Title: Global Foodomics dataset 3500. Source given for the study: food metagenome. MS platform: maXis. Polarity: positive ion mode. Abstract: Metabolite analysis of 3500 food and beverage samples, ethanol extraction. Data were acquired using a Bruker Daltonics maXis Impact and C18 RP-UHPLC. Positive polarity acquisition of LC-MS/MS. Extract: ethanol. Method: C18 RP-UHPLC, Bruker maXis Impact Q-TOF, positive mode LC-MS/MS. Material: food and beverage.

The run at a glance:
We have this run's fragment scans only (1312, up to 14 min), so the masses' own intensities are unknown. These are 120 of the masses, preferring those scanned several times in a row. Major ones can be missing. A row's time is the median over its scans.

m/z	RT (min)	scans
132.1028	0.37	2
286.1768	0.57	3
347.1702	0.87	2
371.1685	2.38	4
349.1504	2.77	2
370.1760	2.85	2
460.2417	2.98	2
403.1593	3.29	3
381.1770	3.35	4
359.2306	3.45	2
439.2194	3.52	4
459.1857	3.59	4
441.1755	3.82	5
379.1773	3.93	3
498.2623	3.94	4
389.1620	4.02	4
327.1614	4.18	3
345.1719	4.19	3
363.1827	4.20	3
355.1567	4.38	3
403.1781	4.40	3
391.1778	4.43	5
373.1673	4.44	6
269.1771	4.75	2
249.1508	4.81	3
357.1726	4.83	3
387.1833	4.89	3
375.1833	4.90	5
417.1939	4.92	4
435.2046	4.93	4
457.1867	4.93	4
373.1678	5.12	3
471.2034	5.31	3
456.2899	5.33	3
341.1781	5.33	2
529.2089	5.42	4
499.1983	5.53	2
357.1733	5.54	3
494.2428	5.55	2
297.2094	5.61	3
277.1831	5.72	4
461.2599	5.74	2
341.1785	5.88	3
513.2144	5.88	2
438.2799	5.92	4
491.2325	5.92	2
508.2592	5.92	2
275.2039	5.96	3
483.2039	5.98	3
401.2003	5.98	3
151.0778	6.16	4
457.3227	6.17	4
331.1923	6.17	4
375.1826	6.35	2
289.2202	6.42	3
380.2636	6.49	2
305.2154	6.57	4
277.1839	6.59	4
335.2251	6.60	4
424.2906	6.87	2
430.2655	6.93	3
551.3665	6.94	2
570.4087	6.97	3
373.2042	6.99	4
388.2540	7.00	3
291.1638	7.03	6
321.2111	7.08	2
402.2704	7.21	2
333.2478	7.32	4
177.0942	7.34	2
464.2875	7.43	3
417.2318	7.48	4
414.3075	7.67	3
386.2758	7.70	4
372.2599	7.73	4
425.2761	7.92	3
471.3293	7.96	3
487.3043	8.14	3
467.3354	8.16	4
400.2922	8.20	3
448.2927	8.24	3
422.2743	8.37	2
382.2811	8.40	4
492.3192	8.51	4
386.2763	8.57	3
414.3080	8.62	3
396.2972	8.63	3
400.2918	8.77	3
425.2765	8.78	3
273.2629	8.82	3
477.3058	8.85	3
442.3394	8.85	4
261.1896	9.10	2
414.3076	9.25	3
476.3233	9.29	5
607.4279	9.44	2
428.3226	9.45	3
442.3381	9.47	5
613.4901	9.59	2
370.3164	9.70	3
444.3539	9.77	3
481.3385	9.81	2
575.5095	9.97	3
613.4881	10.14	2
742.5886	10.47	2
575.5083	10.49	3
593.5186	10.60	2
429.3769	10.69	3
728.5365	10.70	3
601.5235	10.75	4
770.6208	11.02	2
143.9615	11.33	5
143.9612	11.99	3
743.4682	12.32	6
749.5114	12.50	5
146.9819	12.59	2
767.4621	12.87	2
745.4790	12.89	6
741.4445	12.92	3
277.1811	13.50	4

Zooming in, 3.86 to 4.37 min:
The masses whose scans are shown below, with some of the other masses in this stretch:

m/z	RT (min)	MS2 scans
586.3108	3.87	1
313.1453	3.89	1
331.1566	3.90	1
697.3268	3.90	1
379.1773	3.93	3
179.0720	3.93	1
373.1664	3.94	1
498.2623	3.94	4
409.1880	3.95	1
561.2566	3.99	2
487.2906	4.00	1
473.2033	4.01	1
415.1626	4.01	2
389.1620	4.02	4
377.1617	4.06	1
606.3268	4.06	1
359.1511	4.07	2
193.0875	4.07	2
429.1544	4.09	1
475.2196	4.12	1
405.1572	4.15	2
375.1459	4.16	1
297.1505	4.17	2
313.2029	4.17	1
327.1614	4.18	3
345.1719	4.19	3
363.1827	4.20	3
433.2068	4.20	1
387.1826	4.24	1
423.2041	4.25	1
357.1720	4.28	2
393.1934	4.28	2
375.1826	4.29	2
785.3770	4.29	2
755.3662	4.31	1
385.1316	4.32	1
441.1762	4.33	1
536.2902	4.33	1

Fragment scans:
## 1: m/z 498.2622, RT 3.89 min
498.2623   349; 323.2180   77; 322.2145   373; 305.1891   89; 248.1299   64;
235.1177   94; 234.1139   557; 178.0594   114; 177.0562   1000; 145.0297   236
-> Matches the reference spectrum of Di-feruloyl-spermidine. Formula C27H35N3O6, ion [M+H]+, structure COc1cc(C=CC(=O)NCCCCNCCCNC(=O)C=Cc2ccc(O)c(OC)c2)ccc1O. (Benzenoids > Phenols).
Peak assignments: 498.2623 C27H36N3O6+ precursor; 322.2145 C17H28N3O3+; 305.1891 C17H25N2O3+; 234.1139 C13H16NO3+ (piece *CCCNC(=O)C=Cc1ccc(O)c(OC)c1); 177.0562 C10H9O3+ feruloyl acylium; 145.0297 C9H5O2+

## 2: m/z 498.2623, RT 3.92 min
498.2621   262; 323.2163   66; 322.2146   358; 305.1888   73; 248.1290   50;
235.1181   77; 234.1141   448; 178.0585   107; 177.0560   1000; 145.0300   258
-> [M+H]+ of Di-feruloyl-spermidine (C27H35N3O6); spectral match. c1(C=CC(=O)NCCCCNCCCNC(=O)C=Cc2ccc(O)c(OC)c2)ccc(O)c(OC)c1 Stereochemistry is not determined. (Phenols).
Peak assignments: 498.2621 C27H36N3O6+ precursor; 322.2146 C17H28N3O3+; 305.1888 C17H25N2O3+; 234.1141 C13H16NO3+ (piece *CCCNC(=O)C=Cc1ccc(O)c(OC)c1); 177.0560 C10H9O3+ feruloyl acylium; 145.0300 C9H5O2+

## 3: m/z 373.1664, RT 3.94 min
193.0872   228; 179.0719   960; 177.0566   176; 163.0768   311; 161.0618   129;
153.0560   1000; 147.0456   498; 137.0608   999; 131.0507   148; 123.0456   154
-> Ion formula C21H25O6+; adduct and structure open. Estimated probability 0.92.
Peak assignments: 193.0872 C11H13O3+; 179.0719 C10H11O3+; 177.0566 C10H9O3+; 163.0768 C10H11O2+; 161.0618 C10H9O2+; 153.0560 C8H9O3+; 147.0456 C9H7O2+; 131.0507 C9H7O+; 123.0456 C7H7O2+

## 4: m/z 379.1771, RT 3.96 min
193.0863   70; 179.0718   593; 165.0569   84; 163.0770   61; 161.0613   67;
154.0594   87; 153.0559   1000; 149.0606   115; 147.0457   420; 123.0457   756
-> Level 3: related to the [M+H]+ ion of [1-(3,4-dihydroxy-5-methoxyphenyl)-7-(3,4-dihydroxyphenyl)heptan-3-yl] acetate, COc1cc(CCC(CCCCc2ccc(O)c(O)c2)OC(C)=O)cc(O)c1O, with -C2H2 (-26.0157 Da). 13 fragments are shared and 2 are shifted. That gives C20H26O7 ([M+H]+). The scaffold is a hypothesis.
Peak assignments: 193.0863 C11H13O3+; 179.0718 C10H11O3+; 163.0770 C10H11O2+; 161.0613 C10H9O2+; 153.0559 C8H9O3+; 149.0606 C9H9O2+; 147.0457 C9H7O2+; 123.0457 C7H7O2+

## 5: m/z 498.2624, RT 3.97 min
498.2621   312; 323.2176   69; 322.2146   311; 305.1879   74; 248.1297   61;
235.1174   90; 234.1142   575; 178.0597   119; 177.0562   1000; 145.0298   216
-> Neutral formula C27H35N3O6 ([M+H]+); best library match Di-feruloyl-spermidine, SMILES COc1cc(C=CC(=O)NCCCCNCCCNC(=O)C=Cc2ccc(O)c(OC)c2)ccc1O. Class: Phenols.
Peak assignments: 498.2621 C27H36N3O6+ precursor; 322.2146 C17H28N3O3+; 305.1879 C17H25N2O3+; 234.1142 C13H16NO3+ (piece *CCCNC(=O)C=Cc1ccc(O)c(OC)c1); 177.0562 C10H9O3+ feruloyl acylium; 145.0298 C9H5O2+

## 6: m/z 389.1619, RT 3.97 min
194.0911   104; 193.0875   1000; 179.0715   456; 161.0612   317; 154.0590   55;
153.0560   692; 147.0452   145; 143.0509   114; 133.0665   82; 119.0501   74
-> Ion formula C21H25O7+; adduct and structure open. Estimated probability 1.00. Likely class: Diarylheptanoids.
Peak assignments: 193.0875 C11H13O3+; 179.0715 C10H11O3+; 161.0612 C10H9O2+; 153.0560 C8H9O3+; 147.0452 C9H7O2+; 143.0509 C10H7O+; 133.0665 C9H9O+; 119.0501 C8H7O+

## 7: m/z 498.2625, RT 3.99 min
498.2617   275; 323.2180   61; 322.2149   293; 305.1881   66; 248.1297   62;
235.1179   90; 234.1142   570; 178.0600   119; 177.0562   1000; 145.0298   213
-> [M+H]+ of Di-feruloyl-spermidine (C27H35N3O6); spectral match. COc1cc(C=CC(=O)NCCCCNCCCNC(=O)C=Cc2ccc(O)c(OC)c2)ccc1O. (Phenols).
Peak assignments: 498.2617 C27H36N3O6+ precursor; 322.2149 C17H28N3O3+; 305.1881 C17H25N2O3+; 234.1142 C13H16NO3+ (piece *CCCNC(=O)C=Cc1ccc(O)c(OC)c1); 177.0562 C10H9O3+ feruloyl acylium; 145.0298 C9H5O2+

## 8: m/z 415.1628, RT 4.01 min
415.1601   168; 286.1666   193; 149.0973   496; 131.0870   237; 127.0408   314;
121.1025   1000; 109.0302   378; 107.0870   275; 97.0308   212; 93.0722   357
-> Ion formula C19H27O10+; adduct and structure open. Estimated probability 0.99.
Peak assignments: 415.1601 C19H27O10+ precursor; 149.0973 C10H13O+; 131.0870 C10H11+; 127.0408 C6H7O3+; 121.1025 C9H13+; 109.0302 C6H5O2+; 107.0870 C8H11+

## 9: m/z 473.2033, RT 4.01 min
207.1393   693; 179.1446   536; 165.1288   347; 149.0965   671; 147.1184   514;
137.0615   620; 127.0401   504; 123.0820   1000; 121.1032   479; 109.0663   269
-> Ion formula probably C22H33O11+. Estimated probability 0.83.
Peak assignments: 207.1393 C13H19O2+; 179.1446 C12H19O+; 165.1288 C11H17O+; 149.0965 C10H13O+; 147.1184 C11H15+; 127.0401 C6H7O3+; 123.0820 C8H11O+; 109.0663 C7H9O+

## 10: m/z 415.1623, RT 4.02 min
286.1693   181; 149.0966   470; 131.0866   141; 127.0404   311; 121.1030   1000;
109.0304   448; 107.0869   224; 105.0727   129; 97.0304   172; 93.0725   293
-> Small ions: 131.0866 C10H11+, 127.0404 C6H7O3+, 121.1030 C9H13+, 107.0869 C8H11+.

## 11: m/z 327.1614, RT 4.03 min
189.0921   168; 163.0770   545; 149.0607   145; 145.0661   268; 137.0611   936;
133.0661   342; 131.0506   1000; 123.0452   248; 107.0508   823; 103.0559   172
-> Ion formula C20H23O4+; adduct and structure open. Estimated probability 1.00.
Peak assignments: 189.0921 C12H13O2+; 163.0770 C10H11O2+; 149.0607 C9H9O2+; 145.0661 C10H9O+; 133.0661 C9H9O+; 131.0506 C9H7O+; 123.0452 C7H7O2+; 107.0508 C7H7O+; 103.0559 C8H7+

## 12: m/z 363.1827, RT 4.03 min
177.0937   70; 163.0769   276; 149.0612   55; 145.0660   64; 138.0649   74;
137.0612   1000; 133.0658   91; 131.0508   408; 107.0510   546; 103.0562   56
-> Likely formula C20H26O6 ([M+H]+, ion C20H27O6+). Estimated probability 0.98.
Peak assignments: 163.0769 C10H11O2+; 149.0612 C9H9O2+; 145.0660 C10H9O+; 133.0658 C9H9O+; 131.0508 C9H7O+

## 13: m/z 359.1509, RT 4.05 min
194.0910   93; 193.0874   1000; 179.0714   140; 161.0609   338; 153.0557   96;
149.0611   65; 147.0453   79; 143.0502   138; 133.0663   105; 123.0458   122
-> Ion formula probably C20H23O6+. Estimated probability 0.64.
Peak assignments: 193.0874 C11H13O3+; 179.0714 C10H11O3+; 161.0609 C10H9O2+; 153.0557 C8H9O3+; 149.0611 C9H9O2+; 147.0453 C9H7O2+; 143.0502 C10H7O+; 133.0663 C9H9O+; 123.0458 C7H7O2+

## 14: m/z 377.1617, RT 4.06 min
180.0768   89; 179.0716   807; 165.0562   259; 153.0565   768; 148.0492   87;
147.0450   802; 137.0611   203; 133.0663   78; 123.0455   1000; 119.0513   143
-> Likely formula C20H24O7 ([M+H]+, ion C20H25O7+). Estimated probability 1.00. Likely class: Diarylheptanoids.
Ranked candidates for C20H24O7 [M+H]+: COc1cc(CCC(O)CC(=O)CCc2ccc(O)c(O)c2)cc(O)c1O (in silico), p=0.16; something else, p=0.84
Peak assignments: 179.0716 C10H11O3+; 165.0562 C9H9O3+; 153.0565 C8H9O3+; 147.0450 C9H7O2+; 133.0663 C9H9O+; 123.0455 C7H7O2+

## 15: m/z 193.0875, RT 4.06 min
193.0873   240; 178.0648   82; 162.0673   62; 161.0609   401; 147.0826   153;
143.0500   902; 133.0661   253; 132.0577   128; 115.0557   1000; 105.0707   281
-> [M+H]+ of C11H12O3; best candidate, uncertain: Dehydrozingerone, COc1cc(C=CC(C)=O)ccc1O. Estimated probability 0.63. Likely class: Cinnamic acids and derivatives.
Ranked candidates for C11H12O3 [M+H]+: Dehydrozingerone, COc1cc(C=CC(C)=O)ccc1O, p=0.63; 4-(3-hydroxy-4-methoxyphenyl)but-3-en-2-one, COc1ccc(C=CC(C)=O)cc1O, p=0.10; something else, p=0.27
Peak assignments: 193.0873 C11H13O3+ precursor; 161.0609 C10H9O2+; 143.0500 C10H7O+; 133.0661 C9H9O+; 132.0577 C9H8O+•; 115.0557 C9H7+; 105.0707 C8H9+

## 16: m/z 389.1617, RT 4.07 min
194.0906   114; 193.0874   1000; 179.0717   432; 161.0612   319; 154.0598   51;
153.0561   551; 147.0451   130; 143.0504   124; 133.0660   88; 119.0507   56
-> Ion formula C21H25O7+; adduct and structure open. Estimated probability 1.00. Likely class: Diarylheptanoids.
Peak assignments: 193.0874 C11H13O3+; 179.0717 C10H11O3+; 161.0612 C10H9O2+; 153.0561 C8H9O3+; 147.0451 C9H7O2+; 143.0504 C10H7O+; 133.0660 C9H9O+; 119.0507 C8H7O+

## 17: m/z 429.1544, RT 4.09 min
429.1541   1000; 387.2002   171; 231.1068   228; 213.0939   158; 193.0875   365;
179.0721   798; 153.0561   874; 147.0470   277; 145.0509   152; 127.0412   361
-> Small ions: 153.0561 C8H9O3+.

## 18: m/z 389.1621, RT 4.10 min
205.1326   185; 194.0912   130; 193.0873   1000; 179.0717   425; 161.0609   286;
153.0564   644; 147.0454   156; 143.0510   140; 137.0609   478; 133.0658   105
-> Ion formula C21H25O7+; adduct and structure open. Estimated probability 1.00. Likely class: Diarylheptanoids.
Peak assignments: 193.0873 C11H13O3+; 179.0717 C10H11O3+; 161.0609 C10H9O2+; 153.0564 C8H9O3+; 147.0454 C9H7O2+; 143.0510 C10H7O+; 133.0658 C9H9O+

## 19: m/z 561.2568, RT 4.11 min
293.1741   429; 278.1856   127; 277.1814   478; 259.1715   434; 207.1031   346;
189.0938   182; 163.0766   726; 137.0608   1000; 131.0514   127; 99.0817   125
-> C33H35F2N2O4+ fits the precursor's mass; [M+H]+ of C33H34F2N2O4. Structure not assigned.
Peak assignments: 293.1741 C18H23F2O+; 277.1814 C17H25O3+; 189.0938 C9H14FO3+; 163.0766 C10H11O2+; 131.0514 C6H8FO2+; 99.0817 C6H11O+

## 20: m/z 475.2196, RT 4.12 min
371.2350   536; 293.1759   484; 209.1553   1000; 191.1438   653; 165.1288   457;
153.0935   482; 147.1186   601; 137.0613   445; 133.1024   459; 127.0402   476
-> Small ions: 147.1186 C11H15+, 133.1024 C10H13+, 127.0402 C6H7O3+.

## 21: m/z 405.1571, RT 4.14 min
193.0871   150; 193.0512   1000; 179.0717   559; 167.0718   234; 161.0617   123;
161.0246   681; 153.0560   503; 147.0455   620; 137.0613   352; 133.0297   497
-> Likely formula C21H24O8 ([M+H]+, ion C21H25O8+). Estimated probability 0.96.
Peak assignments: 193.0871 C11H13O3+; 193.0512 C10H9O4+; 179.0717 C10H11O3+; 167.0718 C9H11O3+; 161.0617 C10H9O2+; 161.0246 C9H5O3+; 153.0560 C8H9O3+; 147.0455 C9H7O2+; 133.0297 C8H5O2+

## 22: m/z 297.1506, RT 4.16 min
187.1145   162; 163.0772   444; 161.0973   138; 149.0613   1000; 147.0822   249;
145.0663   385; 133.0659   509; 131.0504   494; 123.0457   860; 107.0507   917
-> Ion formula C19H21O3+; adduct and structure open. Estimated probability 1.00.
Peak assignments: 163.0772 C10H11O2+; 161.0973 C11H13O+; 149.0613 C9H9O2+; 147.0822 C10H11O+; 145.0663 C10H9O+; 133.0659 C9H9O+; 131.0504 C9H7O+; 123.0457 C7H7O2+; 107.0507 C7H7O+

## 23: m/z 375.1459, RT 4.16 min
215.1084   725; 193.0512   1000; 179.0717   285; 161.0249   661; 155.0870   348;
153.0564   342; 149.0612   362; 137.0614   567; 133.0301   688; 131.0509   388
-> Ion formula probably C20H23O7+. Estimated probability 0.63.
Peak assignments: 215.1084 C14H15O2+; 193.0512 C10H9O4+; 179.0717 C10H11O3+; 161.0249 C9H5O3+; 155.0870 C12H11+; 153.0564 C8H9O3+; 149.0612 C9H9O2+; 133.0301 C8H5O2+; 131.0509 C9H7O+

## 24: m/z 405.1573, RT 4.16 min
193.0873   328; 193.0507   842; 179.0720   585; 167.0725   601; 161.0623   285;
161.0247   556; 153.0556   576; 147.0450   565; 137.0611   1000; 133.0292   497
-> Likely formula C21H24O8 ([M+H]+, ion C21H25O8+). Estimated probability 0.95.
Peak assignments: 193.0873 C11H13O3+; 193.0507 C10H9O4+; 179.0720 C10H11O3+; 167.0725 C9H11O3+; 161.0247 C9H5O3+; 153.0556 C8H9O3+; 147.0450 C9H7O2+; 133.0292 C8H5O2+

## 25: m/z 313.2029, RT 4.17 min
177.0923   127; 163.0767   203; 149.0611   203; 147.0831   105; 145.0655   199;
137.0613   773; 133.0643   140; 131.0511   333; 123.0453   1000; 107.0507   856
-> Small ions: 123.0453 C7H7O2+, 107.0507 C7H7O+.

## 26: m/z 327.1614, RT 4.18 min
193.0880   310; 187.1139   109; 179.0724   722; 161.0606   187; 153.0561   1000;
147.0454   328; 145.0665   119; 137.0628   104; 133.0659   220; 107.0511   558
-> Elutes with scan 12, and together they fit one molecule, C20H26O6, as [M+H]+ there and [M+H-2H2O]+ here. That would make the ion C20H23O4+.
Peak assignments: 193.0880 C11H13O3+; 187.1139 C13H15O+; 179.0724 C10H11O3+; 161.0606 C10H9O2+; 153.0561 C8H9O3+; 147.0454 C9H7O2+; 145.0665 C10H9O+; 133.0659 C9H9O+

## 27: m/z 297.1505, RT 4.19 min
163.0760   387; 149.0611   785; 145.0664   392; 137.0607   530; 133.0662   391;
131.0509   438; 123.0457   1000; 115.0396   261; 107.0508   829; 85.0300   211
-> Ion formula C19H21O3+; adduct and structure open. Estimated probability 1.00.
Peak assignments: 163.0760 C10H11O2+; 149.0611 C9H9O2+; 145.0664 C10H9O+; 133.0662 C9H9O+; 131.0509 C9H7O+; 123.0457 C7H7O2+; 115.0396 C5H7O3+; 107.0508 C7H7O+; 85.0300 C4H5O2+

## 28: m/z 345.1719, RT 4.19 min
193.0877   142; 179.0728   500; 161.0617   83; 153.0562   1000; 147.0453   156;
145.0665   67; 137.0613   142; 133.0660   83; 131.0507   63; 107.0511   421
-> Elutes with scan 12, and together they fit one molecule, C20H26O6, as [M+H]+ there and [M+H-H2O]+ here. The ion is then C20H25O5+.
Peak assignments: 193.0877 C11H13O3+; 161.0617 C10H9O2+; 153.0562 C8H9O3+; 147.0453 C9H7O2+; 145.0665 C10H9O+; 133.0660 C9H9O+; 131.0507 C9H7O+

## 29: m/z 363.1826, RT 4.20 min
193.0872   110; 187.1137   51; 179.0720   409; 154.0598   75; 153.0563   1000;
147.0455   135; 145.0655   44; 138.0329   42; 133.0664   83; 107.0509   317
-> [M+H]+ of C20H26O6; best candidate, uncertain: COc1cc(CCC(O)CC(O)CCc2ccc(O)cc2)cc(O)c1O. Estimated probability 0.55. Likely class: Diarylheptanoids.
Ranked candidates for C20H26O6 [M+H]+: COc1cc(CCC(O)CC(O)CCc2ccc(O)cc2)cc(O)c1O, p=0.55; something else, p=0.45
Peak assignments: 193.0872 C11H13O3+; 187.1137 C13H15O+; 179.0720 C10H11O3+; 153.0563 C8H9O3+; 147.0455 C9H7O2+; 145.0655 C10H9O+; 133.0664 C9H9O+; 107.0509 C7H7O+

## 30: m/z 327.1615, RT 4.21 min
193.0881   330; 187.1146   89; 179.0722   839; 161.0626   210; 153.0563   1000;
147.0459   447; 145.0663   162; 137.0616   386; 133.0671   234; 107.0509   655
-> Appears at about the same time as scan 29, and the two masses fit one molecule, C20H26O6, as [M+H]+ there and [M+H-2H2O]+ here. That would make the ion C20H23O4+.
Peak assignments: 193.0881 C11H13O3+; 179.0722 C10H11O3+; 153.0563 C8H9O3+; 147.0459 C9H7O2+; 145.0663 C10H9O+; 107.0509 C7H7O+

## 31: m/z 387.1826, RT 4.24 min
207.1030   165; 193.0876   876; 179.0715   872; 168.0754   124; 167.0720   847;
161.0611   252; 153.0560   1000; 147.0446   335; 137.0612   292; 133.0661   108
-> Ion formula C22H27O6+; adduct and structure open. Estimated probability 0.99.
Peak assignments: 207.1030 C12H15O3+; 193.0876 C11H13O3+; 179.0715 C10H11O3+; 167.0720 C9H11O3+; 161.0611 C10H9O2+; 153.0560 C8H9O3+; 147.0446 C9H7O2+; 133.0661 C9H9O+

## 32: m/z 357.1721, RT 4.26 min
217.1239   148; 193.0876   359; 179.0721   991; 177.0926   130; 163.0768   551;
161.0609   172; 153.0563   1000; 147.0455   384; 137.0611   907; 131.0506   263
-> Ion formula C21H25O5+; adduct and structure open. Estimated probability 1.00.
Peak assignments: 217.1239 C14H17O2+; 193.0876 C11H13O3+; 179.0721 C10H11O3+; 177.0926 C11H13O2+; 163.0768 C10H11O2+; 161.0609 C10H9O2+; 153.0563 C8H9O3+; 147.0455 C9H7O2+; 131.0506 C9H7O+

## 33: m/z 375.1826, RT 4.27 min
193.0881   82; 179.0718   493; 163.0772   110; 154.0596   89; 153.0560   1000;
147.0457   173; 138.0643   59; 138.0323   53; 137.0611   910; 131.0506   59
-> Tentatively Hexahydrocurcumin, COc1cc(CCC(=O)CC(O)CCc2ccc(O)c(OC)c2)ccc1O or a related isomer (C21H26O6, [M+H]+). Estimated probability 0.56. Likely class: Diarylheptanoids.
Peak assignments: 193.0881 C11H13O3+; 179.0718 C10H11O3+; 163.0772 C10H11O2+; 153.0560 C8H9O3+; 147.0457 C9H7O2+; 131.0506 C9H7O+

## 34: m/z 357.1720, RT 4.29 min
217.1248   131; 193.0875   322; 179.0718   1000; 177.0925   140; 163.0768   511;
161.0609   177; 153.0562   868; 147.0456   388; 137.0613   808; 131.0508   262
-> Appears at about the same time as scan 33, and together they fit one molecule, C21H26O6, as [M+H]+ there and [M+H-H2O]+ here. The ion is then C21H25O5+.
Peak assignments: 217.1248 C14H17O2+; 193.0875 C11H13O3+; 179.0718 C10H11O3+; 177.0925 C11H13O2+; 163.0768 C10H11O2+; 161.0609 C10H9O2+; 153.0562 C8H9O3+; 147.0456 C9H7O2+; 131.0508 C9H7O+

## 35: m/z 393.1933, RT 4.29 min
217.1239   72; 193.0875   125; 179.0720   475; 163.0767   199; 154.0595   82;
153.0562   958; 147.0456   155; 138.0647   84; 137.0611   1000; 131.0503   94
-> [M+H]+ of C21H28O7; best candidate, uncertain: COc1cc(CCC(O)CC(O)CCc2cc(O)c(O)c(OC)c2)ccc1O. Estimated probability 0.56. Likely class: Diarylheptanoids.
Ranked candidates for C21H28O7 [M+H]+: COc1cc(CCC(O)CC(O)CCc2cc(O)c(O)c(OC)c2)ccc1O, p=0.56; COc1ccc(CCC(O)CC(O)CCc2cc(O)c(O)c(OC)c2)cc1O, p=0.06; something else, p=0.38
Peak assignments: 217.1239 C14H17O2+; 193.0875 C11H13O3+; 179.0720 C10H11O3+; 163.0767 C10H11O2+; 153.0562 C8H9O3+; 147.0456 C9H7O2+; 131.0503 C9H7O+

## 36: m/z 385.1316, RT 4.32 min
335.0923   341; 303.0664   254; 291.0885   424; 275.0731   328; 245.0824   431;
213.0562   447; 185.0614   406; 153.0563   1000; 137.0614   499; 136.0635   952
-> Small ions: 153.0563 C8H9O3+.

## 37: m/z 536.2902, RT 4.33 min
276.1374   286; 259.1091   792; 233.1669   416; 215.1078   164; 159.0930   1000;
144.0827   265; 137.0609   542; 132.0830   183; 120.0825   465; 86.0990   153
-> Small ions: 159.0930 C10H11N2+, 144.0827 C10H10N+, 120.0825 C8H10N+. Possible markers: 159.0930 (tryptophan immonium), 120.0825 (phenylalanine immonium).

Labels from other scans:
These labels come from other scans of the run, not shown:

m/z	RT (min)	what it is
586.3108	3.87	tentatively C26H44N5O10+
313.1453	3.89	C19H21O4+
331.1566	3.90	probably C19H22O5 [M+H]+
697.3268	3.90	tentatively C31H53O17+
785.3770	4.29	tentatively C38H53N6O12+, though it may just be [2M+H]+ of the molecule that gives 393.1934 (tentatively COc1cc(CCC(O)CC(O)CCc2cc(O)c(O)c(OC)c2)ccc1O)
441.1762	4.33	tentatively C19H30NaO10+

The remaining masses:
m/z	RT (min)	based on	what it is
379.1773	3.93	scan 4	probably C20H26O7 [M+H]+
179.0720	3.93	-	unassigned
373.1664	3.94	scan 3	C21H25O6+
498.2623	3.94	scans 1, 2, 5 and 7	putatively Di-feruloyl-spermidine, C27H35N3O6 [M+H]+
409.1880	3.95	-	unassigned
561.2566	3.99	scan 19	probably C33H34F2N2O4 [M+H]+
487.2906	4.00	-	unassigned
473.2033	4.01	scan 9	tentatively C22H33O11+
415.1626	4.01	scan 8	C19H27O10+
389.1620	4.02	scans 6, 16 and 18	C21H25O7+
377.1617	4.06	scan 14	probably C20H24O7 [M+H]+
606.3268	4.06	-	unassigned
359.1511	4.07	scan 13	tentatively C20H23O6+
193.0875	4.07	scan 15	tentatively Dehydrozingerone, C11H12O3 [M+H]+
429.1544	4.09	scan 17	unassigned
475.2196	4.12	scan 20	unassigned
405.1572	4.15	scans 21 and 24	probably C21H24O8 [M+H]+
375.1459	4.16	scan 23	tentatively C20H23O7+
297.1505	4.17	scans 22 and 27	C19H21O3+
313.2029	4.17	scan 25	unassigned
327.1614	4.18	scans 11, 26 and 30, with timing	probably [M+H-2H2O]+ of the molecule that gives 363.1827 (tentatively COc1cc(CCC(O)CC(O)CCc2ccc(O)cc2)cc(O)c1O)
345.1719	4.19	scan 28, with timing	probably [M+H-H2O]+ of the molecule that gives 363.1827 (tentatively COc1cc(CCC(O)CC(O)CCc2ccc(O)cc2)cc(O)c1O)
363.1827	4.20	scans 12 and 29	tentatively COc1cc(CCC(O)CC(O)CCc2ccc(O)cc2)cc(O)c1O, C20H26O6 [M+H]+
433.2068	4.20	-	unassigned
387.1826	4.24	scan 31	C22H27O6+
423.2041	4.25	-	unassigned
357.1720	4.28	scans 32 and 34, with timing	probably [M+H-H2O]+ of the molecule that gives 375.1826 (tentatively Hexahydrocurcumin or an isomer)
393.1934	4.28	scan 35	tentatively COc1cc(CCC(O)CC(O)CCc2cc(O)c(O)c(OC)c2)ccc1O, C21H28O7 [M+H]+
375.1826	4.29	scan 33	tentatively Hexahydrocurcumin or an isomer, C21H26O6 [M+H]+
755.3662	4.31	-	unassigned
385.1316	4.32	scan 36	unassigned
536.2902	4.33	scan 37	unassigned

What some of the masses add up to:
- At 4.20 min, 3 masses probably come from one molecule, tentatively COc1cc(CCC(O)CC(O)CCc2ccc(O)cc2)cc(O)c1O (C20H26O6): 363.1827 [M+H]+, 345.1719 [M+H-H2O]+ and 327.1614 [M+H-2H2O]+.
- At 4.29 min, 2 masses probably come from one molecule, tentatively Hexahydrocurcumin or an isomer (C21H26O6): 375.1826 [M+H]+ and 357.1720 [M+H-H2O]+.